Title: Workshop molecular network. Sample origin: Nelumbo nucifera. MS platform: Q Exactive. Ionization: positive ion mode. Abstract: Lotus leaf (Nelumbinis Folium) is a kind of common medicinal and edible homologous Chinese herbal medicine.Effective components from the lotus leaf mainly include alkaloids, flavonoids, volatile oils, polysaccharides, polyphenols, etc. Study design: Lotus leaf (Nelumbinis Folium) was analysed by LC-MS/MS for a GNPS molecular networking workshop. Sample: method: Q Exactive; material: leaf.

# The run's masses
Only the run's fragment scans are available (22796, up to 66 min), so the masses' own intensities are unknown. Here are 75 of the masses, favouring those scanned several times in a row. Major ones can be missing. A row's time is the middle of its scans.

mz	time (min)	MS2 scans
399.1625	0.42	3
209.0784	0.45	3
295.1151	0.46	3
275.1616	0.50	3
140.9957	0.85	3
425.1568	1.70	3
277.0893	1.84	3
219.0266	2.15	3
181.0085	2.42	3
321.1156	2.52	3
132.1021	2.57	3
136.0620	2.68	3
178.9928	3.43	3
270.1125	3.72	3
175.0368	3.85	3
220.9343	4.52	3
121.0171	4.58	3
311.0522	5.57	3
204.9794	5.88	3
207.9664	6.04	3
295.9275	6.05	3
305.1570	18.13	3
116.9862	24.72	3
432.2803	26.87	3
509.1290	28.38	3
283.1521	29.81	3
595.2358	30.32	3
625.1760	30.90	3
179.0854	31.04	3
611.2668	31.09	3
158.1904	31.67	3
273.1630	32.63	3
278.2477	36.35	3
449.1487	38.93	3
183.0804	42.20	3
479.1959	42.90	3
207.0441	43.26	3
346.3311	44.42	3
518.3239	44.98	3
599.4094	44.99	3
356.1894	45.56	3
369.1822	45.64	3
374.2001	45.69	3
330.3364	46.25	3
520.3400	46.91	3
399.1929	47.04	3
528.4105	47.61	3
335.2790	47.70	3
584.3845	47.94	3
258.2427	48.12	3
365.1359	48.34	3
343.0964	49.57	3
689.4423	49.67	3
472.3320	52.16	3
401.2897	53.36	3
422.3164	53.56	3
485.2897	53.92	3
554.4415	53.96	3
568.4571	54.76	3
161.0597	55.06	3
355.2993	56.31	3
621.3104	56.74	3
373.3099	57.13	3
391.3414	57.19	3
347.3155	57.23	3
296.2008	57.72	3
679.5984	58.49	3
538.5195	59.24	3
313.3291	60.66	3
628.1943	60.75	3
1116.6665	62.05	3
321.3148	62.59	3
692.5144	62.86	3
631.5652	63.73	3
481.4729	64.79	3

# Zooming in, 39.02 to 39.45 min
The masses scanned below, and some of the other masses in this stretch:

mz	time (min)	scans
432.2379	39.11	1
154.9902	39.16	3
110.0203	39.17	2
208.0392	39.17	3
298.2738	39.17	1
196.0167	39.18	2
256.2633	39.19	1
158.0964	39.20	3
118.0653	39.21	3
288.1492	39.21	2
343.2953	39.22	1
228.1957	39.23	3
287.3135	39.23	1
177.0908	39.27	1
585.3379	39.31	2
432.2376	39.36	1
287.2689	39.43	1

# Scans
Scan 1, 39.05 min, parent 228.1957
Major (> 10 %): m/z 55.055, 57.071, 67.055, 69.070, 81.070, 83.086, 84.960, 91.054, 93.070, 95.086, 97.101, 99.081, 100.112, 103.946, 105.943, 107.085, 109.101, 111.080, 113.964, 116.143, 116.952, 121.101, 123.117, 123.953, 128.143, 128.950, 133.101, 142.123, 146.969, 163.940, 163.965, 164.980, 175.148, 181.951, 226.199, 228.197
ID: The ion is C13H26NO2+.
Peak formulas, by exact mass:
228.197: C13H26NO2+ precursor
175.148: C13H19+ (2 H2O + NH3 lost)
133.101: C10H13+
123.117: C9H15+ (C4H11NO2 lost)
121.101: C9H13+
111.080: C7H11O+ (C6H15NO lost)
109.101: C8H13+ (C5H13NO2 lost)
107.085: C8H11+
99.081: C6H11O+ (C7H15NO lost)
97.101: C7H13+ (C6H13NO2 lost)
95.086: C7H11+ (C6H15NO2 lost)
93.070: C7H9+
91.054: C7H7+
83.086: C6H11+ (C7H15NO2 lost)
81.070: C6H9+ (C7H17NO2 lost)
69.070: C5H9+ (C8H17NO2 lost)
67.055: C5H7+ (C8H19NO2 lost)
57.071: C4H9+ (C9H17NO2 lost)
55.055: C4H7+ (C9H19NO2 lost)

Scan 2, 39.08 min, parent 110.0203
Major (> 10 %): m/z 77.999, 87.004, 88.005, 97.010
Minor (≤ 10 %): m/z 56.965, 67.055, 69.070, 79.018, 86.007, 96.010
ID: Reads as inorganic or metal-containing ion.

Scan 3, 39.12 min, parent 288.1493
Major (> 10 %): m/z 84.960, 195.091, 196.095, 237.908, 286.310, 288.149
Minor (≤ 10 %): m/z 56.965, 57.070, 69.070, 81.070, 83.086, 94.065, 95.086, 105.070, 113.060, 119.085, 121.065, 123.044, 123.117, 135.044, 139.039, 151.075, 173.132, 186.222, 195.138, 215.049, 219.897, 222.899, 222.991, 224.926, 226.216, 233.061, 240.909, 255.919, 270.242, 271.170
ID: C19H18N3+; most likely C19H17N3 as [M+H]+. No structure assigned.

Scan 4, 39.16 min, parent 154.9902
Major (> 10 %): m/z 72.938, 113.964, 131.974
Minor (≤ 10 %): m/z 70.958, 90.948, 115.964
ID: Reads as inorganic or metal-containing ion.

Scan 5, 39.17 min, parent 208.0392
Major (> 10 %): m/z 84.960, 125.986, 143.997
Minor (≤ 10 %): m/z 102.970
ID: Reads as inorganic or metal-containing ion.

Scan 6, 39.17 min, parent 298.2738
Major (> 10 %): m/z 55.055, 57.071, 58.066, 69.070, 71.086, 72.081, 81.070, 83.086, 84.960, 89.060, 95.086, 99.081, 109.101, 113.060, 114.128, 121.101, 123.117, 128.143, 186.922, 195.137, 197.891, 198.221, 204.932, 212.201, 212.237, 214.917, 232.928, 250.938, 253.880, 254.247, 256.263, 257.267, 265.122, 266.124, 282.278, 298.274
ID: The ion is C18H36NO2+.
Peak formulas, by exact mass:
298.274: C18H36NO2+ precursor
256.263: C16H34NO+ (C2H2O lost)
212.237: C14H30N+ (C4H6O2 lost)
212.201: C13H26NO+ (C5H10O lost)
198.221: C13H28N+ (C5H8O2 lost)
128.143: C8H18N+ (C10H18O2 lost)
123.117: C9H15+ (C9H21NO2 lost)
121.101: C9H13+
114.128: C7H16N+ (C11H20O2 lost)
113.060: C6H9O2+ (C12H27N lost)
109.101: C8H13+ (C10H23NO2 lost)
99.081: C6H11O+ (C12H25NO lost)
95.086: C7H11+
83.086: C6H11+
81.070: C6H9+
72.081: C4H10N+
71.086: C5H11+
69.070: C5H9+
58.066: C3H8N+
57.071: C4H9+
55.055: C4H7+

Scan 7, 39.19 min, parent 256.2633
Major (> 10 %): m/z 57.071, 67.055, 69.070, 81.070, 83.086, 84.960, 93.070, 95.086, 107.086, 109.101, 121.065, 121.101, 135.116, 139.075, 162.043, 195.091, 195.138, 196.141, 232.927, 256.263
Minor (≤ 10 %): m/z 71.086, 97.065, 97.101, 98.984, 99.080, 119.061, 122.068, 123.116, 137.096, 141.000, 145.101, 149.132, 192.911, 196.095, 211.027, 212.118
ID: Best ion formula, uncertain: C16H34NO+. Another ion of the same compound would help confirm this.

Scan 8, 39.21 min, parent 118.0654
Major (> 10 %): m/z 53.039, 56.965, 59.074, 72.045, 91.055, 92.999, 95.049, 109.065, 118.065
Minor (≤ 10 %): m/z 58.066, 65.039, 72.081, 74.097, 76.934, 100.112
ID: The ion is C8H8N+.
Peak formulas, by exact mass:
118.065: C8H8N+ precursor
91.055: C7H7+ (HCN lost)
65.039: C5H5+ (C3H3N lost)
53.039: C4H5+ (C4H3N lost)

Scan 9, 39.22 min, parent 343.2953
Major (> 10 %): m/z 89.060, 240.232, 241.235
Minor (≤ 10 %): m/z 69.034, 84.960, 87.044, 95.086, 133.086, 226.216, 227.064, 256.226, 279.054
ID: The ion is C19H39N2O3+. Class: Carboxylic acids and derivatives.
Peak formulas, by exact mass:
240.232: C15H30NO+ (C4H9NO2 lost)
226.216: C14H28NO+ (C5H11NO2 lost)
95.086: C7H11+
87.044: C4H7O2+
69.034: C4H5O+

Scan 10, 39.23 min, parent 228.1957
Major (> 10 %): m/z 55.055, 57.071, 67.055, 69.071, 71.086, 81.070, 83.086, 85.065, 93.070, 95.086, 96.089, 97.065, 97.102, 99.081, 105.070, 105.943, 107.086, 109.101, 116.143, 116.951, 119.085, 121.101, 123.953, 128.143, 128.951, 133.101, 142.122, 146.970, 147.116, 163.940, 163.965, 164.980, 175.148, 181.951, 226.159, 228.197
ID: The ion is C13H26NO2+.
Peak formulas, by exact mass:
228.197: C13H26NO2+ precursor
175.148: C13H19+ (2 H2O + NH3 lost)
147.116: C11H15+
133.101: C10H13+
121.101: C9H13+
119.085: C9H11+
109.101: C8H13+ (C5H13NO2 lost)
107.086: C8H11+
105.070: C8H9+
99.081: C6H11O+ (C7H15NO lost)
97.102: C7H13+ (C6H13NO2 lost)
97.065: C6H9O+ (C7H17NO lost)
95.086: C7H11+ (C6H15NO2 lost)
93.070: C7H9+
85.065: C5H9O+ (C8H17NO lost)
83.086: C6H11+ (C7H15NO2 lost)
81.070: C6H9+ (C7H17NO2 lost)
71.086: C5H11+ (C8H15NO2 lost)
69.071: C5H9+ (C8H17NO2 lost)
67.055: C5H7+ (C8H19NO2 lost)
57.071: C4H9+ (C9H17NO2 lost)
55.055: C4H7+ (C9H19NO2 lost)

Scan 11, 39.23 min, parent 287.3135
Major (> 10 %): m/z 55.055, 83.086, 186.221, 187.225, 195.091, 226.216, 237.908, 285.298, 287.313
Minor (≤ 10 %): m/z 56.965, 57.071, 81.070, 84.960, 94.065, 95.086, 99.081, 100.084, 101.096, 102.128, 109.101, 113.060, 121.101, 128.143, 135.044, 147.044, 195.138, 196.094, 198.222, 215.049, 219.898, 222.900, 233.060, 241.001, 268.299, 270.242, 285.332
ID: Fragments with one fitting formula: 83.086 C6H11+, 81.070 C6H9+. No formula scored well. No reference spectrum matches.

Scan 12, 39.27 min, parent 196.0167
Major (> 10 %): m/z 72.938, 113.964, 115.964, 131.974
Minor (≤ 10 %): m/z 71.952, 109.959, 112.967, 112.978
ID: Reads as inorganic or metal-containing ion.

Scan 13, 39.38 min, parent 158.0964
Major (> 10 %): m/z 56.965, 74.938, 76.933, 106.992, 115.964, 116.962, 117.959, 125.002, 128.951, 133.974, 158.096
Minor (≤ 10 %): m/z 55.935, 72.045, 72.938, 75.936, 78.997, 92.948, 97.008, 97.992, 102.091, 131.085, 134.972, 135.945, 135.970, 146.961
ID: Fragments with one fitting formula: 131.085 C10H11+. No formula scored well. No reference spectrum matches.

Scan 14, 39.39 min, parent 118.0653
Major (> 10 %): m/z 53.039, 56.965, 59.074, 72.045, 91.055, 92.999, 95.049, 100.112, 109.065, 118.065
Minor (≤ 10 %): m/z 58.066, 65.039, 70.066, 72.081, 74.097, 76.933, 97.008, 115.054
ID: The ion is C8H8N+.
Peak formulas, by exact mass:
118.065: C8H8N+ precursor
91.055: C7H7+ (HCN lost)
65.039: C5H5+ (C3H3N lost)
53.039: C4H5+ (C4H3N lost)

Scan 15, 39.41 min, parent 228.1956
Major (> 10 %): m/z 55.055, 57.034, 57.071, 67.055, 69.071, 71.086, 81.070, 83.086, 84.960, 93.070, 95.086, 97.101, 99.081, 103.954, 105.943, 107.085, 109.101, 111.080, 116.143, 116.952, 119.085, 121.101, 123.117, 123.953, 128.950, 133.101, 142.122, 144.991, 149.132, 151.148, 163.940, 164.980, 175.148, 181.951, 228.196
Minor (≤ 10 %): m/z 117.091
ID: The ion is C13H26NO2+.
Peak formulas, by exact mass:
228.196: C13H26NO2+ precursor
175.148: C13H19+ (2 H2O + NH3 lost)
151.148: C11H19+ (C2H7NO2 lost)
149.132: C11H17+
133.101: C10H13+
123.117: C9H15+ (C4H11NO2 lost)
121.101: C9H13+
119.085: C9H11+
117.091: C6H13O2+ (C7H13N lost)
111.080: C7H11O+ (C6H15NO lost)
109.101: C8H13+ (C5H13NO2 lost)
107.085: C8H11+
99.081: C6H11O+ (C7H15NO lost)
97.101: C7H13+ (C6H13NO2 lost)
95.086: C7H11+ (C6H15NO2 lost)
93.070: C7H9+
83.086: C6H11+ (C7H15NO2 lost)
81.070: C6H9+ (C7H17NO2 lost)
71.086: C5H11+ (C8H15NO2 lost)
69.071: C5H9+ (C8H17NO2 lost)
67.055: C5H7+ (C8H19NO2 lost)
57.071: C4H9+ (C9H17NO2 lost)
57.034: C3H5O+ (C10H21NO lost)
55.055: C4H7+ (C9H19NO2 lost)

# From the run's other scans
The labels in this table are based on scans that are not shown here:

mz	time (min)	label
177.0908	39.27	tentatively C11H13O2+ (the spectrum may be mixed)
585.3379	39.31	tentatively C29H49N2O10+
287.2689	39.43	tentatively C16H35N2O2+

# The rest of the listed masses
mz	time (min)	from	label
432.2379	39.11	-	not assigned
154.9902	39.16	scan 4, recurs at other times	probably an inorganic or metal-containing ion (perhaps background, or a peak's tail)
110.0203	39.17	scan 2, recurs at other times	probably an inorganic or metal-containing ion (perhaps background, or a peak's tail)
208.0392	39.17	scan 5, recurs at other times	probably an inorganic or metal-containing ion (perhaps background, or a peak's tail)
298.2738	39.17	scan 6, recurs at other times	C18H36NO2+ (perhaps background, or a peak's tail)
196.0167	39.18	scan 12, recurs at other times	probably an inorganic or metal-containing ion (perhaps background, or a peak's tail)
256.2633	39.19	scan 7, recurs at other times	tentatively C16H34NO+ (perhaps background, or a peak's tail)
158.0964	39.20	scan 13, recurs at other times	not assigned (perhaps background, or a peak's tail)
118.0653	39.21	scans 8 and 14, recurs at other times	C8H8N+ (perhaps background, or a peak's tail)
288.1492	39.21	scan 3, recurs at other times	probably C19H17N3 [M+H]+ (perhaps background, or a peak's tail)
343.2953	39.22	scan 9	C19H39N2O3+
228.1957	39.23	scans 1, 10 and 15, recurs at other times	C13H26NO2+ (perhaps background, or a peak's tail)
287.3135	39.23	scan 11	not assigned
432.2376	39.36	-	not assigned